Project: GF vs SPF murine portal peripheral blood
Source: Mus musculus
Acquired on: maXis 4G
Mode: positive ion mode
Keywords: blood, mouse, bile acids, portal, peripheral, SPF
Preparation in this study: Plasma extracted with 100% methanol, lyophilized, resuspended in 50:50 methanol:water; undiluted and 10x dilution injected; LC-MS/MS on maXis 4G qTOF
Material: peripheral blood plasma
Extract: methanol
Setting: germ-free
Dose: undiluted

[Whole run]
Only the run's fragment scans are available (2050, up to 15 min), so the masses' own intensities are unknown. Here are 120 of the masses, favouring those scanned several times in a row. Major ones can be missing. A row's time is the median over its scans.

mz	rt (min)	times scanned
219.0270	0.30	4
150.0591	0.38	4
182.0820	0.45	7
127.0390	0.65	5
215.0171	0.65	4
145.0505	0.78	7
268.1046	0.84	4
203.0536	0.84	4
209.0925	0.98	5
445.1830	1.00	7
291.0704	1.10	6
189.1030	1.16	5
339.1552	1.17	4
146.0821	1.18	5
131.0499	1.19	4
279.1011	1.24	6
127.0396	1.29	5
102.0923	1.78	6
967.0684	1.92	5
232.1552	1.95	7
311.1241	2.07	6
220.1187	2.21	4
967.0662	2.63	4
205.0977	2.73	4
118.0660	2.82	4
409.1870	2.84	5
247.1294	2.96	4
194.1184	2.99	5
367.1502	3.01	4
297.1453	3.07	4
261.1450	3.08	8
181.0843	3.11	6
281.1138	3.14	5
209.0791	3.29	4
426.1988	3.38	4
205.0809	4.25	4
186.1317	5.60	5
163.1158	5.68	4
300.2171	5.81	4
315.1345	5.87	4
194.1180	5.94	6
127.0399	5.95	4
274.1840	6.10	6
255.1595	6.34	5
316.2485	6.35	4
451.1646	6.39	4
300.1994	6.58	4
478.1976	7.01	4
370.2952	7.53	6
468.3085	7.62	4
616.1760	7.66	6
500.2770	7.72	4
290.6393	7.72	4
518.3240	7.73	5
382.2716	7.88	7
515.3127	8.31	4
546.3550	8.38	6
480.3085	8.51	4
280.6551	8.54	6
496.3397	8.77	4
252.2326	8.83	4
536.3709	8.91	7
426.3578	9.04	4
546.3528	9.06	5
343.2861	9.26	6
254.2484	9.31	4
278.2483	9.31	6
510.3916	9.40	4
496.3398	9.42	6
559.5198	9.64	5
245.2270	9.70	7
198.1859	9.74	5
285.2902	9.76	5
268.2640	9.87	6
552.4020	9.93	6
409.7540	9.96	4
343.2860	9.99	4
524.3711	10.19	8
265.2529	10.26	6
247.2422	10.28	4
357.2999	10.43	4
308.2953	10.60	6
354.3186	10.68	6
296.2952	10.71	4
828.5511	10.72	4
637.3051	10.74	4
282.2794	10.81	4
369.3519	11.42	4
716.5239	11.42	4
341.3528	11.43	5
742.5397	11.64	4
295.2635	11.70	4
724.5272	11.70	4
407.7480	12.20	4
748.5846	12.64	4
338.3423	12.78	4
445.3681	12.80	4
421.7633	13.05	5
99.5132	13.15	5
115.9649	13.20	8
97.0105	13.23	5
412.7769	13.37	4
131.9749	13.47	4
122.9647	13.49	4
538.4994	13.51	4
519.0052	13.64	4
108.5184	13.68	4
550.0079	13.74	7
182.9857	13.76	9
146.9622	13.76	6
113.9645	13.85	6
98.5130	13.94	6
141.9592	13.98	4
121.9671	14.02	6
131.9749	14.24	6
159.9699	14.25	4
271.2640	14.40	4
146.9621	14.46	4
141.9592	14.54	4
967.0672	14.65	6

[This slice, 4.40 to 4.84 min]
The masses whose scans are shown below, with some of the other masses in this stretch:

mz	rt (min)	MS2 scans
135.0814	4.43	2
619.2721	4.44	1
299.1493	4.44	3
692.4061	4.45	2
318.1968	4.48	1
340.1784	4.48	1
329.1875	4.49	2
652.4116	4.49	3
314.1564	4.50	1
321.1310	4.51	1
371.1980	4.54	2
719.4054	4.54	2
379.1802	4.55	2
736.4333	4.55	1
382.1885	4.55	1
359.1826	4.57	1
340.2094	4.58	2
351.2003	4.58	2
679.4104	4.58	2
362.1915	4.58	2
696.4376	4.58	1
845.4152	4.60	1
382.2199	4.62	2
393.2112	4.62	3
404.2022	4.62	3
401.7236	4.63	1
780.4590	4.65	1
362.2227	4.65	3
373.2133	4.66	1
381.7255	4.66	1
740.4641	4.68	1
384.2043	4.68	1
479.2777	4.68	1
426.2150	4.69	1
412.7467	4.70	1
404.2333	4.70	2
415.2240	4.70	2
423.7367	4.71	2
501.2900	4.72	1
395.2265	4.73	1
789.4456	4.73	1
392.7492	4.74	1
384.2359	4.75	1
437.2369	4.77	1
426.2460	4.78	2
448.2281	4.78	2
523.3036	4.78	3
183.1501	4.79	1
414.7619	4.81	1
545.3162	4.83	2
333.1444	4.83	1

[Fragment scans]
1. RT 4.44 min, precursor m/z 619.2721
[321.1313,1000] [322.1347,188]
The ion is C30H44NaO12+.
Peaks: m/z 321.1313 C15H22NaO6+

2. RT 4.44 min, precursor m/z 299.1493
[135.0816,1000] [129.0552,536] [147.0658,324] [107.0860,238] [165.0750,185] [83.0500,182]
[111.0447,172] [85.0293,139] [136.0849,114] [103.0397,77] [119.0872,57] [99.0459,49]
Likely formula C15H22O6 ([M+H]+, ion C15H23O6+).
Peaks: m/z 147.0658 C6H11O4+; m/z 135.0816 C9H11O+; m/z 129.0552 C6H9O3+; m/z 119.0872 C9H11+; m/z 111.0447 C6H7O2+; m/z 107.0860 C8H11+; m/z 103.0397 C4H7O3+; m/z 85.0293 C4H5O2+; m/z 83.0500 C5H7O+
Possible structures for C15H22O6 [M+H]+ (probability): Cc1ccc(C2OCC(O)C(C(O)C(O)CO)O2)cc1C, p=0.17; Cc1ccc(C2OC(CO)C(O)C(C(O)CO)O2)cc1C, p=0.08; Cc1ccc(C2OCC(O)C(C(O)C(O)CO)O2)c(C)c1, p=0.06; not listed, p=0.69

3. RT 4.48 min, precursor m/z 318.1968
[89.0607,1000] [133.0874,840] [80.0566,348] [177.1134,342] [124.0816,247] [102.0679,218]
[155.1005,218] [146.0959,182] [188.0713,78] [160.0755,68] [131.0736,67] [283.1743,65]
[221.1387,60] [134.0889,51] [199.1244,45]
Fragments with one fitting formula: 89.0607 C4H9O2+.

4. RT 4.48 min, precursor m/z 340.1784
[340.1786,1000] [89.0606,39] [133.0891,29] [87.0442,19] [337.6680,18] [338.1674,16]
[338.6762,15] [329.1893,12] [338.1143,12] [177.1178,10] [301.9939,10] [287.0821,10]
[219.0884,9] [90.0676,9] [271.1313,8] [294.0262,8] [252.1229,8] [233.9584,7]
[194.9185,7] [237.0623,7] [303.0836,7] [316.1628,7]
Fragments with one fitting formula: 89.0606 C4H9O2+, 87.0442 C4H7O2+.

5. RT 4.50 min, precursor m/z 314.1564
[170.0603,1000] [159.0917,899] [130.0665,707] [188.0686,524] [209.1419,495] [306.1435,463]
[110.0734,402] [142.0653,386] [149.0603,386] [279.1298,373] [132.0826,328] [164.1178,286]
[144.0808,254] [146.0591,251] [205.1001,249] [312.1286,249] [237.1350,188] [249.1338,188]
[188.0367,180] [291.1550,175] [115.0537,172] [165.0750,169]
Fragments with one fitting formula: 142.0653 C10H8N+, 130.0665 C9H8N+.

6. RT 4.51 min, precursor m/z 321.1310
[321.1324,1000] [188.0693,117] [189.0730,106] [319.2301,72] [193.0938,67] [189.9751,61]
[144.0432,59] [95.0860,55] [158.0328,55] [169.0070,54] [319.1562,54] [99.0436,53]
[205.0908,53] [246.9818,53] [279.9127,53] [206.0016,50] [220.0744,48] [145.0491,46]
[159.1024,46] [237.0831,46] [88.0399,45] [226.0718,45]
Comes out with scan 2, and together they fit one molecule, C15H22O6, as [M+H]+ there and [M+Na]+ here. That would make the ion C15H22NaO6+.

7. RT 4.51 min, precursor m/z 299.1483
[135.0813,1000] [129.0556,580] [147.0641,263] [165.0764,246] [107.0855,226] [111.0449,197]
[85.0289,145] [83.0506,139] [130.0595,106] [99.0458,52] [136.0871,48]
Likely formula C15H22O6 ([M+H]+, ion C15H23O6+).
Peaks: m/z 165.0764 C6H13O5+; m/z 135.0813 C9H11O+; m/z 129.0556 C6H9O3+; m/z 111.0449 C6H7O2+; m/z 107.0855 C8H11+; m/z 85.0289 C4H5O2+; m/z 83.0506 C5H7O+
Possible structures for C15H22O6 [M+H]+ (probability): Cc1ccc(C2OCC(O)C(C(O)C(O)CO)O2)cc1C, p=0.17; Cc1ccc(C2OC(CO)C(O)C(C(O)CO)O2)cc1C, p=0.08; Cc1ccc(C2OCC(O)C(C(O)C(O)CO)O2)c(C)c1, p=0.06; not listed, p=0.69

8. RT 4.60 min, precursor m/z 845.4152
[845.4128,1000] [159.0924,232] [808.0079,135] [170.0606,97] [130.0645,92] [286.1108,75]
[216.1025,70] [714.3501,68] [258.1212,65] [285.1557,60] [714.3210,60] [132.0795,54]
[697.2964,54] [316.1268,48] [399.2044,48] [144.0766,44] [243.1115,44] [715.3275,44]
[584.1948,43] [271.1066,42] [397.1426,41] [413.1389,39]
Fragments with one fitting formula: 159.0924 C10H11N2+.

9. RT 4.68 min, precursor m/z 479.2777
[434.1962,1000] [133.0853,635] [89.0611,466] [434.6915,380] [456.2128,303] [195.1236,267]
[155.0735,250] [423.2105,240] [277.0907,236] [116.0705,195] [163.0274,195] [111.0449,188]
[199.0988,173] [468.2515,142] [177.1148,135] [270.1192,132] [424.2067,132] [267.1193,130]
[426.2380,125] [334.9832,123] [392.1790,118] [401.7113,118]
Fragments with one fitting formula: 116.0705 C5H10NO2+, 111.0449 C6H7O2+.

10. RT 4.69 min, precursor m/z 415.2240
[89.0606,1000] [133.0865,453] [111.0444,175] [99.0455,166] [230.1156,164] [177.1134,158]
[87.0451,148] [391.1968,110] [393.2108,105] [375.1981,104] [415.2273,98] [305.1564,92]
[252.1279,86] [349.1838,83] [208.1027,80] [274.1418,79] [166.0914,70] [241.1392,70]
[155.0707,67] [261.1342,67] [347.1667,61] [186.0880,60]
Fragments with one fitting formula: 133.0865 C6H13O3+, 89.0606 C4H9O2+, 87.0451 C4H7O2+.

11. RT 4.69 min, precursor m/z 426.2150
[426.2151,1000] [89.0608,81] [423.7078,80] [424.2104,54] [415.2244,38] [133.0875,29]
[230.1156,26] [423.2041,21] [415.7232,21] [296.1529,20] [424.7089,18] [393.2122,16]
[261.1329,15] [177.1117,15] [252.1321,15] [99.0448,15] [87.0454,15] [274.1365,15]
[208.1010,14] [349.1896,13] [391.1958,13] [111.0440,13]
Fragments with one fitting formula: 99.0448 C5H7O2+, 89.0608 C4H9O2+.

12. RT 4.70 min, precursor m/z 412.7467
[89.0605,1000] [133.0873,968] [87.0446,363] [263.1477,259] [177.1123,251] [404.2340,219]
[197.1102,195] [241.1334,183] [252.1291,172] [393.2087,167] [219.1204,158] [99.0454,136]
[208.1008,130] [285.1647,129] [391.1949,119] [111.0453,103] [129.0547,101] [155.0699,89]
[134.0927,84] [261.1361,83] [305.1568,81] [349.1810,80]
Fragments with one fitting formula: 133.0873 C6H13O3+, 111.0453 C6H7O2+, 89.0605 C4H9O2+, 87.0446 C4H7O2+.

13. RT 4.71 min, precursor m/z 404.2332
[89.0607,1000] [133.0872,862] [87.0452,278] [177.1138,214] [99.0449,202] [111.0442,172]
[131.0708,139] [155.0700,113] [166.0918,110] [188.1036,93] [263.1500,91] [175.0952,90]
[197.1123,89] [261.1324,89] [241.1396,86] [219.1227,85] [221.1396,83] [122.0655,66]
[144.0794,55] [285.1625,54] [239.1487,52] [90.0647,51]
Fragments with one fitting formula: 133.0872 C6H13O3+, 99.0449 C5H7O2+, 89.0607 C4H9O2+, 87.0452 C4H7O2+.

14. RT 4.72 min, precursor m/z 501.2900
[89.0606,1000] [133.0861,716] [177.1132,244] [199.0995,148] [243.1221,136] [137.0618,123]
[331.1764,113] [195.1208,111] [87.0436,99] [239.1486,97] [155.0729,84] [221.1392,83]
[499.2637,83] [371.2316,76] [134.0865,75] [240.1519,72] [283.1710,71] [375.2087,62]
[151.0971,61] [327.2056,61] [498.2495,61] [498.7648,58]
The ion is C22H45O12+. This scan alone may not settle the call.
Peaks: m/z 221.1392 C10H21O5+; m/z 177.1132 C8H17O4+; m/z 151.0971 C6H15O4+; m/z 133.0861 C6H13O3+; m/z 89.0606 C4H9O2+; m/z 87.0436 C4H7O2+
Possible structures for C22H44O12 [M+H]+ (probability): COC(=O)CCOCCOCCOCCOCCOCCOCCOCCOCCOCCO, p=0.08; CC(=O)OCCOCCOCCOCCOCCOCCOCCOCCOCCOCCO (in silico), p=0.03; not listed, p=0.89

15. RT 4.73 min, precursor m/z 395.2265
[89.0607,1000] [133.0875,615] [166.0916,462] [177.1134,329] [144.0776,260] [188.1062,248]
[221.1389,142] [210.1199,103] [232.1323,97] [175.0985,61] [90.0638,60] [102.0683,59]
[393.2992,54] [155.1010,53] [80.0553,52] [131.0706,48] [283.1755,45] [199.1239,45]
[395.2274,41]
Fragments with one fitting formula: 144.0776 C5H10N3O2+, 89.0607 C4H9O2+.

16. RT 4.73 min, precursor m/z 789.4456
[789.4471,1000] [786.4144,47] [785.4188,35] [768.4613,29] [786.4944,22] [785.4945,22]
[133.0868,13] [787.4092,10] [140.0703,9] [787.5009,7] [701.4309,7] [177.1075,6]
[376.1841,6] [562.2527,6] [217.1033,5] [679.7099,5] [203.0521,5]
Best ion formula, uncertain: C34H70NaO18+. Another ion of the same compound would help confirm this.

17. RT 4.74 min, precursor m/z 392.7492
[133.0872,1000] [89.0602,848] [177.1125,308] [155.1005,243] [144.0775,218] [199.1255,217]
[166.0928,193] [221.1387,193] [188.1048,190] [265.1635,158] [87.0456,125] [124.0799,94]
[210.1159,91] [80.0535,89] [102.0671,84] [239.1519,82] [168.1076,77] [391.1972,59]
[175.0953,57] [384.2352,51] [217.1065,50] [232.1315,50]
Fragments with one fitting formula: 144.0775 C5H10N3O2+, 133.0872 C6H13O3+, 89.0602 C4H9O2+.

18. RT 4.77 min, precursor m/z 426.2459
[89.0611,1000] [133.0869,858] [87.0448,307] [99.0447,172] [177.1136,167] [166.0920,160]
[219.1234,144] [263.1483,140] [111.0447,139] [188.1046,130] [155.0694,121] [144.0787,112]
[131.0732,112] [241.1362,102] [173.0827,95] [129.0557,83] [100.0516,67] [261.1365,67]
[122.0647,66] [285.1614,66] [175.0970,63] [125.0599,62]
Fragments with one fitting formula: 133.0869 C6H13O3+, 129.0557 C6H9O3+, 111.0447 C6H7O2+, 99.0447 C5H7O2+, 87.0448 C4H7O2+.

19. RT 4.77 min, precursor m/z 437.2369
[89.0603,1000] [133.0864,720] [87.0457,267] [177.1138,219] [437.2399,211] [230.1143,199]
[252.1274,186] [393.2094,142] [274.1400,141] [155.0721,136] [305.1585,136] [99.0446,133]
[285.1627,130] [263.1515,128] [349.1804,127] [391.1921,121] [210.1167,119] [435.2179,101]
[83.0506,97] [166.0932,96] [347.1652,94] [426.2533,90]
Fragments with one fitting formula: 99.0446 C5H7O2+, 89.0603 C4H9O2+.

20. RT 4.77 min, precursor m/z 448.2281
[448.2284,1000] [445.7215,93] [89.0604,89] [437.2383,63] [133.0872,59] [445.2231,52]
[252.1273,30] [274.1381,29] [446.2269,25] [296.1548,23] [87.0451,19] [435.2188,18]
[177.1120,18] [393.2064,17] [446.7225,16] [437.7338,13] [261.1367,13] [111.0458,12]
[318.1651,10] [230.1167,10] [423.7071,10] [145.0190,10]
Fragments with one fitting formula: 133.0872 C6H13O3+, 89.0604 C4H9O2+, 87.0451 C4H7O2+.

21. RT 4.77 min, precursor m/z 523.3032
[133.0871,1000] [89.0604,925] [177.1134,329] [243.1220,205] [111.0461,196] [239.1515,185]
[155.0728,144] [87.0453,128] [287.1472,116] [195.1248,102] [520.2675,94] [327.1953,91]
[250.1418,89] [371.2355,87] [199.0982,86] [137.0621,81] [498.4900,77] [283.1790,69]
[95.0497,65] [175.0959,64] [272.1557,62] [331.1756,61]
Best ion formula, uncertain: C30H44NaO6+. This scan alone may not settle the call.
Peaks: m/z 371.2355 C25H32NaO+; m/z 327.1953 C19H28NaO3+; m/z 287.1472 C12H24NaO6+; m/z 243.1220 C10H20NaO5+; m/z 199.0982 C10H15O4+; m/z 195.1248 C8H19O5+; m/z 95.0497 C6H7O+; m/z 87.0453 C4H7O2+

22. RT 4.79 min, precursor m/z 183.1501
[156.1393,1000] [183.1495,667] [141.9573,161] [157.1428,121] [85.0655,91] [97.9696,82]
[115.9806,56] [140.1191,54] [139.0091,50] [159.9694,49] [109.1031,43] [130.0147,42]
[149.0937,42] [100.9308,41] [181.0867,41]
Likely formula C10H18N2O ([M+H]+, ion C10H19N2O+). This scan alone may not settle the call.
Peaks: m/z 183.1495 precursor; m/z 156.1393 C9H18NO+ loss of HCN; m/z 85.0655 C5H9O+ loss of C5H10N2

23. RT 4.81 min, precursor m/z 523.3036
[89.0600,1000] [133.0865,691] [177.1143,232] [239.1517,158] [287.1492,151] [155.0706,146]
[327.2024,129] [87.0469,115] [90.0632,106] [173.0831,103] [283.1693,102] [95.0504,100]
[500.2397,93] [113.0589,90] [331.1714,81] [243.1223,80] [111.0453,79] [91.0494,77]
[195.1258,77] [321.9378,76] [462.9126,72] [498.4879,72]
Best ion formula, uncertain: C30H44NaO6+.
Peaks: m/z 283.1693 C17H24NaO2+; m/z 243.1223 C10H20NaO5+; m/z 155.0706 C8H11O3+; m/z 113.0589 C4H10NaO2+; m/z 111.0453 C6H7O2+; m/z 95.0504 C6H7O+

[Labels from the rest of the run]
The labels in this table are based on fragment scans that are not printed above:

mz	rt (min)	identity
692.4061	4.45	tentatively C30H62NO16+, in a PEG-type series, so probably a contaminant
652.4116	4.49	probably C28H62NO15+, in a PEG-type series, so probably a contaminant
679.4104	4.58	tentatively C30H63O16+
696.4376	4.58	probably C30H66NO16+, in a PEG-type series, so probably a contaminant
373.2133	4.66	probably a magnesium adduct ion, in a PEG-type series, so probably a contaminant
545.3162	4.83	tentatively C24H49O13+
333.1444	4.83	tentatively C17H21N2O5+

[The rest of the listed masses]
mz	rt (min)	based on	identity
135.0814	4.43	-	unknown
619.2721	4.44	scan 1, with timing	probably [2M+Na]+ of the molecule that gives 299.1493 (C15H22O6)
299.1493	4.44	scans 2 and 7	probably C15H22O6 [M+H]+
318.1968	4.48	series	probably a PEG-type polymer or detergent, in a series with steps of C2H4O
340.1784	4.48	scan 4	unknown
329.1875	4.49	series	probably a PEG-type polymer or detergent, in a series with steps of C2H4O
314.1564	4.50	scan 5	unknown
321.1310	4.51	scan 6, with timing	probably [M+Na]+ of the molecule that gives 299.1493 (C15H22O6)
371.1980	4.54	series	probably a PEG-type polymer or detergent, in a series with steps of C2H4O
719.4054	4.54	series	probably a PEG-type polymer or detergent, in a series with steps of C2H4O
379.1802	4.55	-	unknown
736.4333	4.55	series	probably a PEG-type polymer or detergent, in a series with steps of C2H4O
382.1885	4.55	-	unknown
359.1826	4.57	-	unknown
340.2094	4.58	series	probably a PEG-type polymer or detergent, in a series with steps of C2H4O
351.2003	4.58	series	probably a PEG-type polymer or detergent, in a series with steps of C2H4O
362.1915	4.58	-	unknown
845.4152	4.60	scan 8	unknown
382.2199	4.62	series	probably a PEG-type polymer or detergent, in a series with steps of C2H4O
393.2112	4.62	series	probably a PEG-type polymer or detergent, in a series with steps of C2H4O
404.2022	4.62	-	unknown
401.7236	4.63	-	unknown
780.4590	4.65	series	probably a PEG-type polymer or detergent, in a series with steps of C2H4O
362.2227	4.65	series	probably a PEG-type polymer or detergent, in a series with steps of C2H4O
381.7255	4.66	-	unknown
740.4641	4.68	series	probably a PEG-type polymer or detergent, in a series with steps of C2H4O
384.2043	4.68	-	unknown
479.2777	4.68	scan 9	unknown
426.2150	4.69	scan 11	unknown
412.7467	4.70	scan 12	unknown
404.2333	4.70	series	probably a PEG-type polymer or detergent, in a series with steps of C2H4O
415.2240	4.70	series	probably a PEG-type polymer or detergent, in a series with steps of C2H4O
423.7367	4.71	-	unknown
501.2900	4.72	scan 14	probably C22H45O12+
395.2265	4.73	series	probably a PEG-type polymer or detergent, in a series with steps of C2H4O
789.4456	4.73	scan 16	tentatively C34H70NaO18+
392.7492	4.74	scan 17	unknown
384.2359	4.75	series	probably a PEG-type polymer or detergent, in a series with steps of C2H4O
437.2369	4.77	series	probably a PEG-type polymer or detergent, in a series with steps of C2H4O
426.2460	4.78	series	probably a PEG-type polymer or detergent, in a series with steps of C2H4O
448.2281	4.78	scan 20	unknown
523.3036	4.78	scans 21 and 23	tentatively C30H44NaO6+
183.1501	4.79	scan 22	probably C10H18N2O [M+H]+
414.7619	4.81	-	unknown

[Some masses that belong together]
- At 4.44 min, 3 masses probably come from one molecule, C15H22O6: 299.1493 [M+H]+, 321.1310 [M+Na]+ and 619.2721 [2M+Na]+.